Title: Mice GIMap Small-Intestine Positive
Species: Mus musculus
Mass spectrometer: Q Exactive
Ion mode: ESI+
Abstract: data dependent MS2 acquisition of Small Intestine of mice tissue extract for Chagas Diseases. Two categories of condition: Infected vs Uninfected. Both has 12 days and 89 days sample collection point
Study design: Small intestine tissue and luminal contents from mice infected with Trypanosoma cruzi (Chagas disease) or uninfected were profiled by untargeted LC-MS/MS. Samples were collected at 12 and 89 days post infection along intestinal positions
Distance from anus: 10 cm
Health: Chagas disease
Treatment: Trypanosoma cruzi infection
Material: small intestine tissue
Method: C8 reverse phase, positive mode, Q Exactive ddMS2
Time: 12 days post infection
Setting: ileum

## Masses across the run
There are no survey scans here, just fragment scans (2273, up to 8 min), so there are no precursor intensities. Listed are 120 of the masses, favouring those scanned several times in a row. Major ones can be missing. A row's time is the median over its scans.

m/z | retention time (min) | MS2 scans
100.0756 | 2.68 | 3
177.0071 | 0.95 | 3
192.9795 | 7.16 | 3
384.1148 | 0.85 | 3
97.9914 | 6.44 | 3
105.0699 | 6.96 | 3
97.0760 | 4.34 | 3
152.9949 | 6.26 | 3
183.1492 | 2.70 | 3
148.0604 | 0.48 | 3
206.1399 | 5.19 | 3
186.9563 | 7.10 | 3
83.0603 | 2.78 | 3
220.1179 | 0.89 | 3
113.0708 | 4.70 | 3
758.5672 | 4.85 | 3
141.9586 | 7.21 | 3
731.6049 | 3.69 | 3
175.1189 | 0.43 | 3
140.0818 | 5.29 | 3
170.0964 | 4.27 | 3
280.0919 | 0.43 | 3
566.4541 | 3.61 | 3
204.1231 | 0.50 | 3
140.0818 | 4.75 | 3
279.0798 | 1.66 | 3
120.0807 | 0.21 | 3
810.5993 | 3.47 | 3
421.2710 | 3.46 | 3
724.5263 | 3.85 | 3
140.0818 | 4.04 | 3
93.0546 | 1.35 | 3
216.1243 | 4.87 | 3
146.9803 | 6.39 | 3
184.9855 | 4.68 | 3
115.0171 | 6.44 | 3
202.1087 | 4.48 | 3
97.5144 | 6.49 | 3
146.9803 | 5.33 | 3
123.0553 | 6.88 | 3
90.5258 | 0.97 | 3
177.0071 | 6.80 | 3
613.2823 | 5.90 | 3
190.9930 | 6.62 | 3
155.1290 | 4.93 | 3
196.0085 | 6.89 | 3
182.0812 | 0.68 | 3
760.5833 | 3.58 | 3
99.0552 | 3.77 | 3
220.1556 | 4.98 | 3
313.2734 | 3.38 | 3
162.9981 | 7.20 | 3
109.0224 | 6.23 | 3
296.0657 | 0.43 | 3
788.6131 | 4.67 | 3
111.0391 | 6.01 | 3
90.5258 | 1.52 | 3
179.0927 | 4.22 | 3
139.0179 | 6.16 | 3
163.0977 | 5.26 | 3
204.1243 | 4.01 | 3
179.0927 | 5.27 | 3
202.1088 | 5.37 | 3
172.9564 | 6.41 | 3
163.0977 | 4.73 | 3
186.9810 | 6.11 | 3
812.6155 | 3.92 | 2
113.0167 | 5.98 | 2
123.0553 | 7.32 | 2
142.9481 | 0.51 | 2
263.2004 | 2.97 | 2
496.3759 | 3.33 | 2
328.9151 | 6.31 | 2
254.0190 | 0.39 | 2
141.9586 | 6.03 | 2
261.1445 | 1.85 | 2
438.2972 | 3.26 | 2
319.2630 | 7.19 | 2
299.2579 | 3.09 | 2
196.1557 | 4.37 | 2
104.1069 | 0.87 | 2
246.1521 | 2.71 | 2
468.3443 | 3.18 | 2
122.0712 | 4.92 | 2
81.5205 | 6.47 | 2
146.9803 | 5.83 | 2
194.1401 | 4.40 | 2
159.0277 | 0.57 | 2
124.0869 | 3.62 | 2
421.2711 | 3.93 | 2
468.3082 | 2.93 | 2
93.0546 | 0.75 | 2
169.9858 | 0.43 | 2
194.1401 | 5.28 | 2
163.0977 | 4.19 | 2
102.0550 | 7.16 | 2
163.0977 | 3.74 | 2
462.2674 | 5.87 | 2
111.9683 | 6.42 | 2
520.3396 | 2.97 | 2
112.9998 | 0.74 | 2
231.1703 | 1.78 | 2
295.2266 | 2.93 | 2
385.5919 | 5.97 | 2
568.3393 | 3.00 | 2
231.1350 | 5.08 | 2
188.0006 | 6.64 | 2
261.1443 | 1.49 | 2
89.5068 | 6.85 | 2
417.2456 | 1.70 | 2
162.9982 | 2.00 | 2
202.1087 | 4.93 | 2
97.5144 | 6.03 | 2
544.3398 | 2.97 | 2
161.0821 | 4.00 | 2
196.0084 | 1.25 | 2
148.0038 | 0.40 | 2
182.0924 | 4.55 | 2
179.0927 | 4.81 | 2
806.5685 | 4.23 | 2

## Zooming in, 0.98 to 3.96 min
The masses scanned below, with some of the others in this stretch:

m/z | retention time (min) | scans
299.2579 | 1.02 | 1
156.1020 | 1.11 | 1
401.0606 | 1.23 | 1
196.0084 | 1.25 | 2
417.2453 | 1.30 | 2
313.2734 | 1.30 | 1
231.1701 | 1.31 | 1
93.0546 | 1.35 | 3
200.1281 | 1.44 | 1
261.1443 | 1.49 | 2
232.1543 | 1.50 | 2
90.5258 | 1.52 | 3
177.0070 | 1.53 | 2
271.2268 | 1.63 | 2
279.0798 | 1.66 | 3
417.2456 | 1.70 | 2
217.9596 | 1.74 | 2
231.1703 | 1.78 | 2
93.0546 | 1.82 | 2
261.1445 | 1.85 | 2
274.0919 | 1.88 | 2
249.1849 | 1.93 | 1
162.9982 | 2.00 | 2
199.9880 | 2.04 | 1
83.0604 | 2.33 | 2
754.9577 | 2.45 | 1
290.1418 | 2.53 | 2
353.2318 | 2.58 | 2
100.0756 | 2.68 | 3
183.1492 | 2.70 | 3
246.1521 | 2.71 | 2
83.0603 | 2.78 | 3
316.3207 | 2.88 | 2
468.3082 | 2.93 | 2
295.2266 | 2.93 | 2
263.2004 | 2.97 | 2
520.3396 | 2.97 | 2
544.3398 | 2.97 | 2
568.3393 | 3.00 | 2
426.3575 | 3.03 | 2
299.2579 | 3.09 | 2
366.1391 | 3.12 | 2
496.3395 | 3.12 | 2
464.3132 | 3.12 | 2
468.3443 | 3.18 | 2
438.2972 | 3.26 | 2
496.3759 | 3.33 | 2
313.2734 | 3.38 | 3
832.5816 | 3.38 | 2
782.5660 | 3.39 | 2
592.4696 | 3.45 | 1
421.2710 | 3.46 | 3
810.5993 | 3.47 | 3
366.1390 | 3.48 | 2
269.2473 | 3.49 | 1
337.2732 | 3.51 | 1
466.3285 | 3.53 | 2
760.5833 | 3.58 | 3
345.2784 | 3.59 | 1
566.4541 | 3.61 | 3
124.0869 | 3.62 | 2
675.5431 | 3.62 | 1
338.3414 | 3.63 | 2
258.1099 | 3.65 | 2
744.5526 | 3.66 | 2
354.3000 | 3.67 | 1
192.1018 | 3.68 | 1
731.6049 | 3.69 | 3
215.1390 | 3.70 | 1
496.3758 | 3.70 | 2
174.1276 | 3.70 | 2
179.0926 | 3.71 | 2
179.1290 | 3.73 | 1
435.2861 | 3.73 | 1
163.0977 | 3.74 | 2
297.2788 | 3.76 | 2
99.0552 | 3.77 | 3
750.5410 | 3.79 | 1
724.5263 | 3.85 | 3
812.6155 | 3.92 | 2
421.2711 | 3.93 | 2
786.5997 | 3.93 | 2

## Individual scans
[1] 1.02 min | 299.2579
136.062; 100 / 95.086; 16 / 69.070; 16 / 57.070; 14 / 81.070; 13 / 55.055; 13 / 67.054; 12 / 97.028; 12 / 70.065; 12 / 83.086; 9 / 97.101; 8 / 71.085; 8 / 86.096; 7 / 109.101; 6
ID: Low-mass fragments fit 109.101 C8H13+, 97.101 C7H13+, 97.028 C5H5O2+, 95.086 C7H11+, 86.096 C5H12N+, 83.086 C6H11+, 81.070 C6H9+, 71.085 C5H11+, 70.065 C4H8N+, 69.070 C5H9+, 67.054 C5H7+, 57.070 C4H9+, 55.055 C4H7+.

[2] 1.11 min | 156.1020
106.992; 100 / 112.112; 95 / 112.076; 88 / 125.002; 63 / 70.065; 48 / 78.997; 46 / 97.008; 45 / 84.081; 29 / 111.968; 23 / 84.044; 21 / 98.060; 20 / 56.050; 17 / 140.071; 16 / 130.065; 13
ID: Composition C8H14NO2+; not identified further.
Possible structures for C8H15NO3 [M+H-H2O]+ (probability): CC(=O)CC(C)NC(C)C(=O)O (5%); N-acetyl-l-leucine, CC(=O)NC(CC(C)C)C(=O)O (5%); not listed (90%)
Assigned peaks: 56.050 C3H6N+ (loss of C5H8O2); 70.065 C4H8N+ (loss of C4H6O2); 84.044 C4H6NO+ (loss of C4H8O); 84.081 C5H10N+ (loss of C3H4O2); 98.060 C5H8NO+ (loss of C3H6O); 112.076 C6H10NO+ (loss of C2H4O); 112.112 C7H14N+ (loss of CO2); 140.071 C7H10NO2+ (loss of CH4)

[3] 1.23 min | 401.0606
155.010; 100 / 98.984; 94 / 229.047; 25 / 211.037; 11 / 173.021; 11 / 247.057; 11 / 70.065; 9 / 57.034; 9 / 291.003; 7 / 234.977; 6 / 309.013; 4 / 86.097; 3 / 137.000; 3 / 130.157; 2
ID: [M+H]+ of C9H22O13P2; best candidate, uncertain: bis(glycerophospho)glycerol, O=P(O)(OCC(O)CO)OCC(O)COP(=O)(O)OCC(O)CO.
Possible structures for C9H22O13P2 [M+H]+ (probability): bis(glycerophospho)glycerol, O=P(O)(OCC(O)CO)OCC(O)COP(=O)(O)OCC(O)CO (63%); O=P(O)(OCC(O)CO)OP(=O)(OCC(O)CO)OCC(O)CO (8%); not listed (29%)
Assigned peaks: 57.034 C3H5O+; 98.984 H4O4P+; 155.010 C3H8O5P+; 173.021 C3H10O6P+; 211.037 C6H12O6P+; 229.047 C6H14O7P+ (loss of C3H9O6P); 234.977 C3H9O8P2+ (loss of C6H14O5); 247.057 C6H16O8P+ (loss of C3H7O5P); 291.003 C6H13O9P2+

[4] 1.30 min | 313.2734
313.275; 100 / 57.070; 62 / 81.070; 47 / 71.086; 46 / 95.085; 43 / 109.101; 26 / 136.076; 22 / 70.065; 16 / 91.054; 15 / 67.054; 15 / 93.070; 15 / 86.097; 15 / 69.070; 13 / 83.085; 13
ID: Low-mass fragments fit 109.101 C8H13+, 95.085 C7H11+, 93.070 C7H9+, 91.054 C7H7+, 86.097 C5H12N+, 83.085 C6H11+, 81.070 C6H9+, 71.086 C5H11+, 70.065 C4H8N+, 69.070 C5H9+, 67.054 C5H7+, 57.070 C4H9+. Often a marker: 91.054 (benzyl or tropylium), 86.097 (leucine or isoleucine immonium), 70.065 (proline immonium); isomers are possible.

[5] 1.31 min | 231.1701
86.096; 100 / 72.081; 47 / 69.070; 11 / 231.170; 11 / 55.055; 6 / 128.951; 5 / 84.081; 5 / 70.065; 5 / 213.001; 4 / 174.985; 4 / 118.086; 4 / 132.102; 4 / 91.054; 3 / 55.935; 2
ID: [M+H]+ of C11H22N2O3; a weak lead is H-Ile-Val-OH, CCC(C)C(N)C(=O)NC(C(=O)O)C(C)C or something close to it.
Assigned peaks: 55.055 C4H7+ (loss of C7H16N2O3); 69.070 C5H9+ (loss of C6H14N2O3); 70.065 C4H8N+ (loss of C7H15NO3); 72.081 C4H10N+ (loss of C7H13NO3); 84.081 C5H10N+ (loss of C6H13NO3); 86.096 C5H12N+ (loss of C6H11NO3); 231.170 precursor

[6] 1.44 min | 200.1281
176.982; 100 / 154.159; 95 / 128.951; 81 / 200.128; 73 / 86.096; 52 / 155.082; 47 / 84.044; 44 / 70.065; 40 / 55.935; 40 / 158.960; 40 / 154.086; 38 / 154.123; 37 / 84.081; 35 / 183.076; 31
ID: Ion formula probably C10H18NO3+. Another ion of the same compound would help confirm this.

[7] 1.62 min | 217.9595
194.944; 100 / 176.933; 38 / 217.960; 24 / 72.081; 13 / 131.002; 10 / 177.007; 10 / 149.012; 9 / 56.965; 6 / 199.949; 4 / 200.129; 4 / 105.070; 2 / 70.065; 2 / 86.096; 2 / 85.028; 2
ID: Likely salt cluster ion: C4H7NO3NaK2+.

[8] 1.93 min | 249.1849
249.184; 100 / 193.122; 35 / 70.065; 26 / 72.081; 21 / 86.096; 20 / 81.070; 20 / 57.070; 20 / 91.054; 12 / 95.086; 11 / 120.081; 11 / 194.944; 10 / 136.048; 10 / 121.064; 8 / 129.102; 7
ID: Mass differences fit C4H8 to 193.122. Low-mass fragments fit 95.086 C7H11+, 91.054 C7H7+, 86.096 C5H12N+, 81.070 C6H9+, 72.081 C4H10N+, 70.065 C4H8N+, 57.070 C4H9+. Often a marker: 91.054 (benzyl or tropylium), 86.096 (leucine or isoleucine immonium), 70.065 (proline immonium); isomers are possible.

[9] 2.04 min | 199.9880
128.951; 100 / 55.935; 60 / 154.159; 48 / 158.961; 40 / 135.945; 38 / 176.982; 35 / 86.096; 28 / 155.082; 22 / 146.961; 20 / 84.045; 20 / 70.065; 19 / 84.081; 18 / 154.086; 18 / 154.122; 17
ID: Likely iron adduct ion: FeC5H8N2O3+.

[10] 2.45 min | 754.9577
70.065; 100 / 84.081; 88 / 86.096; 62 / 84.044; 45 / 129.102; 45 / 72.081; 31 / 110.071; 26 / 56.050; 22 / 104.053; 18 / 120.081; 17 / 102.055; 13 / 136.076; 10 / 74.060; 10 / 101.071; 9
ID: Low-mass fragments fit 136.076 C8H10NO+, 129.102 C6H13N2O+, 120.081 C8H10N+, 110.071 C5H8N3+, 102.055 C4H8NO2+, 101.071 C4H9N2O+, 86.096 C5H12N+, 84.081 C5H10N+, 84.044 C4H6NO+, 74.060 C3H8NO+, 72.081 C4H10N+, 70.065 C4H8N+, 56.050 C3H6N+. Often a marker: 120.081 (phenylalanine immonium), 110.071 (histidine immonium), 86.096 (leucine or isoleucine immonium); isomers are possible.

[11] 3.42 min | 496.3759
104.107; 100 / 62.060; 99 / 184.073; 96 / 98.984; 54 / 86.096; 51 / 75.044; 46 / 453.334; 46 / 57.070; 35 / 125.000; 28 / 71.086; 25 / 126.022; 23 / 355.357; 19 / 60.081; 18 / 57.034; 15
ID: Composition C25H55NO6P+; not identified further.
Assigned peaks: 57.034 C3H5O+; 57.070 C4H9+; 60.081 C3H10N+; 62.060 C2H8NO+; 71.086 C5H11+; 75.044 C3H7O2+; 86.096 C5H12N+; 98.984 H4O4P+; 104.107 C5H14NO+; 125.000 C2H6O4P+; 184.073 C5H15NO4P+; 355.357 C23H47O2+ (loss of C2H8NO4P); 453.334 C23H50O6P+ (loss of C2H5N)

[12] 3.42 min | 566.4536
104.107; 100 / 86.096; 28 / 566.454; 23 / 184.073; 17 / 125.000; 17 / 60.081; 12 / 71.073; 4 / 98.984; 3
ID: Composition C30H65NO6P+; not identified further. Likely class: Glycerophospholipids.
Assigned peaks: 60.081 C3H10N+; 86.096 C5H12N+; 104.107 C5H14NO+; 125.000 C2H6O4P+; 184.073 C5H15NO4P+; 566.454 precursor

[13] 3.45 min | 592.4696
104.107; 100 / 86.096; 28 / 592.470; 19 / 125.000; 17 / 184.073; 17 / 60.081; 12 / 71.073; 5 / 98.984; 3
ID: Lipid LPC O-24:1 (C32H66NO6P, [M+H]+); chains and positions are not fixed.
Assigned peaks: 60.081 C3H10N+; 86.096 C5H12N+; 104.107 C5H14NO+; 125.000 C2H6O4P+; 184.073 C5H15NO4P+; 592.470 precursor

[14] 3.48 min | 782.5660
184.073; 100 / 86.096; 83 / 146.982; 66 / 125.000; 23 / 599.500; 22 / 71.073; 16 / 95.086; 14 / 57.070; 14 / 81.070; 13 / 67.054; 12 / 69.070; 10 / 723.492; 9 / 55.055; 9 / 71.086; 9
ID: Composition C42H82NNaO8P+; not identified further. Likely class: Glycerophospholipids.
Assigned peaks: 55.055 C4H7+; 57.070 C4H9+; 67.054 C5H7+; 69.070 C5H9+; 71.086 C5H11+; 81.070 C6H9+; 86.096 C5H12N+; 95.086 C7H11+; 146.982 C2H5NaO4P+; 599.500 C37H68NaO4+ (loss of C5H14NO4P); 723.492 C39H73NaO8P+ (loss of C3H9N)

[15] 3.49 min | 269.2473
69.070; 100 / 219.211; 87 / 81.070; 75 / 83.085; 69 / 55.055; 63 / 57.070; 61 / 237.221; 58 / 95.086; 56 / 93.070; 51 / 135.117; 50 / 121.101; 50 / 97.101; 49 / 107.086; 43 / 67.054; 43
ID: Composition C17H33O2+; not identified further. Likely class: Fatty Acyls.
Possible structures for C17H34O3 [M+H-H2O]+ (probability): methyl 7-hydroxyhexadecanoate, CCCCCCCCCC(O)CCCCCC(=O)OC (7%); methyl 10-hydroxyhexadecanoate, CCCCCCC(O)CCCCCCCCC(=O)OC (7%); methyl 8-hydroxyhexadecanoate, CCCCCCCCC(O)CCCCCCC(=O)OC (6%); methyl 6-hydroxyhexadecanoate, CCCCCCCCCCC(O)CCCCC(=O)OC (5%); methyl 9-hydroxyhexadecanoate, CCCCCCCC(O)CCCCCCCC(=O)OC (3%); not listed (72%)
Assigned peaks: 55.055 C4H7+; 57.070 C4H9+; 67.054 C5H7+; 69.070 C5H9+; 81.070 C6H9+ (loss of C11H24O2); 83.085 C6H11+ (loss of C11H22O2); 93.070 C7H9+; 95.086 C7H11+ (loss of C10H22O2); 97.101 C7H13+ (loss of C10H20O2); 107.086 C8H11+; 121.101 C9H13+; 135.117 C10H15+; 219.211 C16H27+; 237.221 C16H29O+ (loss of CH4O)

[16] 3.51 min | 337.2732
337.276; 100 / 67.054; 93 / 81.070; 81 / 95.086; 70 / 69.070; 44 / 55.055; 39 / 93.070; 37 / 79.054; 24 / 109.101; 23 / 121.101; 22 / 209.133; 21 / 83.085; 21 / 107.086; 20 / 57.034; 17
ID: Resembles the [M+H]+ spectrum of FA 18:3 methyl ester (m/z 293.2475); the precursor differs by +C2H4O. That gives C21H36O3 ([M+H]+). The scaffold is a hypothesis.
Assigned peaks: 55.055 C4H7+; 67.054 C5H7+; 69.070 C5H9+; 79.054 C6H7+; 81.070 C6H9+; 83.085 C6H11+; 93.070 C7H9+; 95.086 C7H11+; 107.086 C8H11+; 109.101 C8H13+; 121.101 C9H13+; 337.276 precursor

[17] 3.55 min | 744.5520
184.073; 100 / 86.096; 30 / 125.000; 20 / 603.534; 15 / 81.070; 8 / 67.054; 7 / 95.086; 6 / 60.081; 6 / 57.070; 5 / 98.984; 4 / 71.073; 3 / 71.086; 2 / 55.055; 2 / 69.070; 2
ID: Composition C41H79NO8P+; not identified further. Likely class: Glycerophospholipids.
Assigned peaks: 57.070 C4H9+; 60.081 C3H10N+; 67.054 C5H7+; 81.070 C6H9+; 86.096 C5H12N+; 95.086 C7H11+; 125.000 C2H6O4P+; 184.073 C5H15NO4P+; 603.534 C39H71O4+ (loss of C2H8NO4P)

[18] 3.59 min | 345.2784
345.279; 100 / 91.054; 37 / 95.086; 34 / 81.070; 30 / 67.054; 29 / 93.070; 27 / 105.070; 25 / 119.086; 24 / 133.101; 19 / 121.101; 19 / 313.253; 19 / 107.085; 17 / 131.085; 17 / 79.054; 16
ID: Composition C23H37O2+; not identified further.
Assigned peaks: 67.054 C5H7+; 79.054 C6H7+; 81.070 C6H9+; 91.054 C7H7+; 93.070 C7H9+; 95.086 C7H11+; 105.070 C8H9+; 107.085 C8H11+; 119.086 C9H11+; 121.101 C9H13+; 131.085 C10H11+; 133.101 C10H13+; 313.253 C22H33O+ (loss of CH4O); 345.279 precursor

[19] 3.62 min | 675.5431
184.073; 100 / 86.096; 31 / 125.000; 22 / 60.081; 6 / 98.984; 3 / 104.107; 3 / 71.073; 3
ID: SM 32:1;O2, C37H75N2O6P, [M+H]+; sphingomyelin by its class-specific fragments.
Assigned peaks: 60.081 C3H10N+; 86.096 C5H12N+; 125.000 C2H6O4P+; 184.073 C5H15NO4P+

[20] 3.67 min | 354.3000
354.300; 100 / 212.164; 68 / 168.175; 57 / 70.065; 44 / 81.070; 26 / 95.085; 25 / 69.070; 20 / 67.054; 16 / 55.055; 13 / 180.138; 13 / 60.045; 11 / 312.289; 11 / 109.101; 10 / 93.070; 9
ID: Composition C21H40NO3+; not identified further.
Assigned peaks: 55.055 C4H7+; 60.045 C2H6NO+; 67.054 C5H7+; 69.070 C5H9+; 70.065 C4H8N+; 81.070 C6H9+; 93.070 C7H9+; 95.085 C7H11+; 109.101 C8H13+; 168.175 C11H22N+ (loss of C10H18O3); 180.138 C11H18NO+ (loss of C10H22O2); 212.164 C12H22NO2+ (loss of C9H18O); 312.289 C19H38NO2+ (loss of C2H2O); 354.300 precursor

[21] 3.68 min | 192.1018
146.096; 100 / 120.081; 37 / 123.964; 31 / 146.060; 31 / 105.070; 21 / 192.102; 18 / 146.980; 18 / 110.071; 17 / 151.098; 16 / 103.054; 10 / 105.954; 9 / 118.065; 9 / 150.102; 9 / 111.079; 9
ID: Composition C11H14NO2+; not identified further.
Assigned peaks: 103.054 C8H7+ (loss of C3H7NO2); 105.070 C8H9+ (loss of C3H5NO2); 118.065 C8H8N+ (loss of C3H6O2); 120.081 C8H10N+ (loss of C3H4O2); 146.060 C9H8NO+ (loss of C2H6O); 146.096 C10H12N+ (loss of CH2O2); 192.102 precursor

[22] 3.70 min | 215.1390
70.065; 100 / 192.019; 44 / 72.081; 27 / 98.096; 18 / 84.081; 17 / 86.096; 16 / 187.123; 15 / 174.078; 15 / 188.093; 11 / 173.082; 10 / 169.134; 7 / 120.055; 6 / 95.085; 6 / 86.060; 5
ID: Likely formula C10H18N2O3 ([M+H]+, ion C10H19N2O3+).
Possible structures for C10H18N2O3 [M+H]+ (probability): H-Pro-Val-OH, CC(C)C(NC(=O)C1CCCN1)C(=O)O (22%); not listed (78%)
Assigned peaks: 70.065 C4H8N+ (loss of C6H11NO3); 72.081 C4H10N+ (loss of C6H9NO3); 84.081 C5H10N+ (loss of C5H9NO3); 86.060 C4H8NO+ (loss of C6H11NO2); 86.096 C5H12N+ (loss of C5H7NO3); 95.085 C7H11+ (loss of C3H8N2O3); 98.096 C6H12N+ (loss of C4H7NO3); 169.134 C9H17N2O+ (loss of CH2O2)

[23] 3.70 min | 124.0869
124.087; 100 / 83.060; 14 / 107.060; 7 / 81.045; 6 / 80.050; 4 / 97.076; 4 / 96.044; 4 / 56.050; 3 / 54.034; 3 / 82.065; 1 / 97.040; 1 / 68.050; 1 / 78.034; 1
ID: Composition C6H10N3+; not identified further.
Assigned peaks: 54.034 C3H4N+ (loss of C3H6N2); 56.050 C3H6N+ (loss of C3H4N2); 68.050 C4H6N+ (loss of C2H4N2); 78.034 C5H4N+ (loss of CH6N2); 80.050 C5H6N+ (loss of CH4N2); 81.045 C4H5N2+ (loss of C2H5N); 82.065 C5H8N+ (loss of CH2N2); 83.060 C4H7N2+ (loss of C2H3N); 97.076 C5H9N2+ (loss of HCN); 107.060 C6H7N2+ (loss of NH3); 124.087 precursor

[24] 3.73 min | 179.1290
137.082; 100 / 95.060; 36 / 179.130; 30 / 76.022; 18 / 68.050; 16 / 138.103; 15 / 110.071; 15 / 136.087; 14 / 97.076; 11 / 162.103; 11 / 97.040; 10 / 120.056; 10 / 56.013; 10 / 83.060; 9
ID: Composition C9H15N4+; not identified further.
Assigned peaks: 68.050 C4H6N+ (loss of C5H9N3); 83.060 C4H7N2+ (loss of C5H8N2); 95.060 C5H7N2+ (loss of C4H8N2); 97.076 C5H9N2+ (loss of C4H6N2); 110.071 C5H8N3+ (loss of C4H7N); 120.056 C6H6N3+ (loss of C3H9N); 136.087 C7H10N3+ (loss of C2H5N); 137.082 C6H9N4+ (loss of C3H6); 138.103 C7H12N3+ (loss of C2H3N); 162.103 C9H12N3+ (loss of NH3); 179.130 precursor

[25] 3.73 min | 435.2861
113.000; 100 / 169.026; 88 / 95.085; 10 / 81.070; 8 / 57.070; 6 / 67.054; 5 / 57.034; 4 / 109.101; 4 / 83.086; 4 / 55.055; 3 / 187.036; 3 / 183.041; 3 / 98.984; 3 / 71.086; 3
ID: Likely formula C22H43O6P ([M+H]+, ion C22H44O6P+).
Possible structures for C22H43O6P [M+H]+ (probability): CCCCCCCCC=CCCCCCCC=COCC(O)COP(=O)(O)OC (in silico) (15%); not listed (85%)
Assigned peaks: 57.034 C3H5O+; 57.070 C4H9+; 67.054 C5H7+; 81.070 C6H9+; 95.085 C7H11+; 113.000 CH6O4P+; 169.026 C4H10O5P+

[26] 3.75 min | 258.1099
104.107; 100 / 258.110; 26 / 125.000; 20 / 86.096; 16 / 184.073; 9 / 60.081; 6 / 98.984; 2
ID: Composition C8H21NO6P+; not identified further.
Assigned peaks: 60.081 C3H10N+ (loss of C5H11O6P); 86.096 C5H12N+ (loss of C3H9O6P); 104.107 C5H14NO+ (loss of C3H7O5P); 125.000 C2H6O4P+ (loss of C6H15NO2); 184.073 C5H15NO4P+ (loss of C3H6O2); 258.110 precursor

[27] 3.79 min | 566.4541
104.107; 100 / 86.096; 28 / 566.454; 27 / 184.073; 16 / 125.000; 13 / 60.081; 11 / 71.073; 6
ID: Composition C30H65NO6P+; not identified further.
Assigned peaks: 60.081 C3H10N+; 86.096 C5H12N+; 104.107 C5H14NO+; 125.000 C2H6O4P+; 184.073 C5H15NO4P+; 566.454 precursor

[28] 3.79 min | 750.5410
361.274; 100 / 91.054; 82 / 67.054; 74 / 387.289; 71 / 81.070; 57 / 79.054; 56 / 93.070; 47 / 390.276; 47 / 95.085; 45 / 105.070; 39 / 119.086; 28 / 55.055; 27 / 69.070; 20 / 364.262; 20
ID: C43H76NO7P, [M+H]+: PE O-38:6 or an isomer (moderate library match).
Assigned peaks: 67.054 C5H7+; 79.054 C6H7+; 81.070 C6H9+; 91.054 C7H7+; 93.070 C7H9+; 95.085 C7H11+; 105.070 C8H9+; 119.086 C9H11+; 361.274 C23H37O3+; 364.262 C18H39NO4P+; 387.289 C25H39O3+; 390.276 C20H41NO4P+

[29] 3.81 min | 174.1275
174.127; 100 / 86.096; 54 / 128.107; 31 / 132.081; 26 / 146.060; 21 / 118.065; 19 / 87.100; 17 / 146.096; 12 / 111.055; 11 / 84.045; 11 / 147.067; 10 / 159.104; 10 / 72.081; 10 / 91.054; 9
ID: Composition C12H16N+; not identified further.
Assigned peaks: 72.081 C4H10N+ (loss of C8H6); 86.096 C5H12N+ (loss of C7H4); 91.054 C7H7+ (loss of C5H9N); 118.065 C8H8N+ (loss of C4H8); 132.081 C9H10N+ (loss of C3H6); 146.096 C10H12N+ (loss of C2H4); 159.104 C11H13N+•; 174.127 precursor

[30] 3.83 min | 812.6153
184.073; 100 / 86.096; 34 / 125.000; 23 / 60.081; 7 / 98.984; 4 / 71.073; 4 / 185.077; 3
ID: PC 38:3, C46H86NO8P, [M+H]+; phosphatidylcholine by its class-specific fragments.
Assigned peaks: 60.081 C3H10N+; 86.096 C5H12N+; 98.984 H4O4P+; 125.000 C2H6O4P+; 184.073 C5H15NO4P+

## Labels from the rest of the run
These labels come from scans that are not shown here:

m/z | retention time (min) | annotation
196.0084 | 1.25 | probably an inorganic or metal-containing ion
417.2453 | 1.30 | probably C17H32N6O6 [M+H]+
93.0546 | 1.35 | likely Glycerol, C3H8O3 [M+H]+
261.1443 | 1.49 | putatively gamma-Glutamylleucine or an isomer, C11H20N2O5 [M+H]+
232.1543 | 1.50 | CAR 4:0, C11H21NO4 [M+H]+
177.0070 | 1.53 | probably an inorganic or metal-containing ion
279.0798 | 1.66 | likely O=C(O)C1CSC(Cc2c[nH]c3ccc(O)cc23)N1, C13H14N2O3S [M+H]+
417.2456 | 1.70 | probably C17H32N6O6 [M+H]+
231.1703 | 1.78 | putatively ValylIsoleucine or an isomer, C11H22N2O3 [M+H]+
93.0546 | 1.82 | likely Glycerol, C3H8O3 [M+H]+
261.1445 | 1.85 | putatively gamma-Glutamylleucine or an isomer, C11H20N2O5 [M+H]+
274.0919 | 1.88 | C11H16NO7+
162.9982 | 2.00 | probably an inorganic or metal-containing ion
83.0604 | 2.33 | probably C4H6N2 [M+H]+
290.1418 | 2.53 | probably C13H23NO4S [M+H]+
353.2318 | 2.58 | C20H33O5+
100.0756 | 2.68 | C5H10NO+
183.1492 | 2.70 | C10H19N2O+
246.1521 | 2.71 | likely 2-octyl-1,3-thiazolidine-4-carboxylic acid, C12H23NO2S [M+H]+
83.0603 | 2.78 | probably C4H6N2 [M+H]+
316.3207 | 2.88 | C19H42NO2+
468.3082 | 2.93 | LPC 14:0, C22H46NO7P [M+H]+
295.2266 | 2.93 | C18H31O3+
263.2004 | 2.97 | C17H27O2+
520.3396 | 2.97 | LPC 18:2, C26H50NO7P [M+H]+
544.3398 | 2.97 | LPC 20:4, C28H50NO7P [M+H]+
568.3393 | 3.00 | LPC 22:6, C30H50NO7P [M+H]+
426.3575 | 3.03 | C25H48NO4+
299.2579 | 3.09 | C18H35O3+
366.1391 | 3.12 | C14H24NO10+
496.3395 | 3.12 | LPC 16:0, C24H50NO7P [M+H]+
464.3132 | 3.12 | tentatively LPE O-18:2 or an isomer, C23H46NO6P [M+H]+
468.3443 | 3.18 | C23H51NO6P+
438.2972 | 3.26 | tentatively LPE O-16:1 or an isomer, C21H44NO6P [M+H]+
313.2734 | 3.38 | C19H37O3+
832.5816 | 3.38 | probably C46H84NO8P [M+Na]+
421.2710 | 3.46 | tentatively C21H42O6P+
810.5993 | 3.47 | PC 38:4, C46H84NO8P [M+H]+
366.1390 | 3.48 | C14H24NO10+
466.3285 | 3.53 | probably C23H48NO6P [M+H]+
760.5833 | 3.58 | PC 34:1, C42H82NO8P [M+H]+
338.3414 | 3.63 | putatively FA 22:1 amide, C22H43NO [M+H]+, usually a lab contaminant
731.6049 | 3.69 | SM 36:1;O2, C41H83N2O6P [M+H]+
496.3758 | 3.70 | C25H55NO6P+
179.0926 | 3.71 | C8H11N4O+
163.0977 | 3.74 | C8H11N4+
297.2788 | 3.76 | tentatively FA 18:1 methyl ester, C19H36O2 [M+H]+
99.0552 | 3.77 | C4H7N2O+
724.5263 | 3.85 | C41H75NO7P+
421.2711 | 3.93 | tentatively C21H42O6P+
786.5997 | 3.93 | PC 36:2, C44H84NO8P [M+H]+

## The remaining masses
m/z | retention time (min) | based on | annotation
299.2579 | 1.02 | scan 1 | unassigned
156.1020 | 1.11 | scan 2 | C8H14NO2+
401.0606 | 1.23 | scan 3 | tentatively bis(glycerophospho)glycerol, C9H22O13P2 [M+H]+
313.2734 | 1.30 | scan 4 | unassigned
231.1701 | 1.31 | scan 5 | tentatively H-Ile-Val-OH or an isomer, C11H22N2O3 [M+H]+
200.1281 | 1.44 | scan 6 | tentatively C10H18NO3+
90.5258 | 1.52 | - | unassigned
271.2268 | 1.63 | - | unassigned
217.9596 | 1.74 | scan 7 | probably a salt cluster ion
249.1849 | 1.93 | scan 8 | unassigned
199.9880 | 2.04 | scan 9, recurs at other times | probably an iron adduct ion (perhaps background, or a peak's tail)
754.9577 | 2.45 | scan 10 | unassigned
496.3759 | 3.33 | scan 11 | C25H55NO6P+
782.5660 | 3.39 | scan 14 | C42H82NNaO8P+
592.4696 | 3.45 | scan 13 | LPC O-24:1, C32H66NO6P [M+H]+
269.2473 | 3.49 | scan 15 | C17H33O2+
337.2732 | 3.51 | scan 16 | probably C21H36O3 [M+H]+
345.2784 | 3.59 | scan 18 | C23H37O2+
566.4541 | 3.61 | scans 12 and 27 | C30H65NO6P+
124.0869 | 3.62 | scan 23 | C6H10N3+
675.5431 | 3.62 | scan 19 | SM 32:1;O2, C37H75N2O6P [M+H]+
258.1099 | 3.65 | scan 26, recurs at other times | C8H21NO6P+ (perhaps background, or a peak's tail)
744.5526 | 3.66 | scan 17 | C41H79NO8P+
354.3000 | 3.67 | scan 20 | C21H40NO3+
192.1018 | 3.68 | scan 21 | C11H14NO2+
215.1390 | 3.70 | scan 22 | probably C10H18N2O3 [M+H]+
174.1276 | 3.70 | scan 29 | C12H16N+
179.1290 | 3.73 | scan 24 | C9H15N4+
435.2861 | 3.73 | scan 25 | probably C22H43O6P [M+H]+
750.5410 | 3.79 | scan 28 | tentatively PE O-38:6 or an isomer, C43H76NO7P [M+H]+
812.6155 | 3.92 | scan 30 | PC 38:3, C46H86NO8P [M+H]+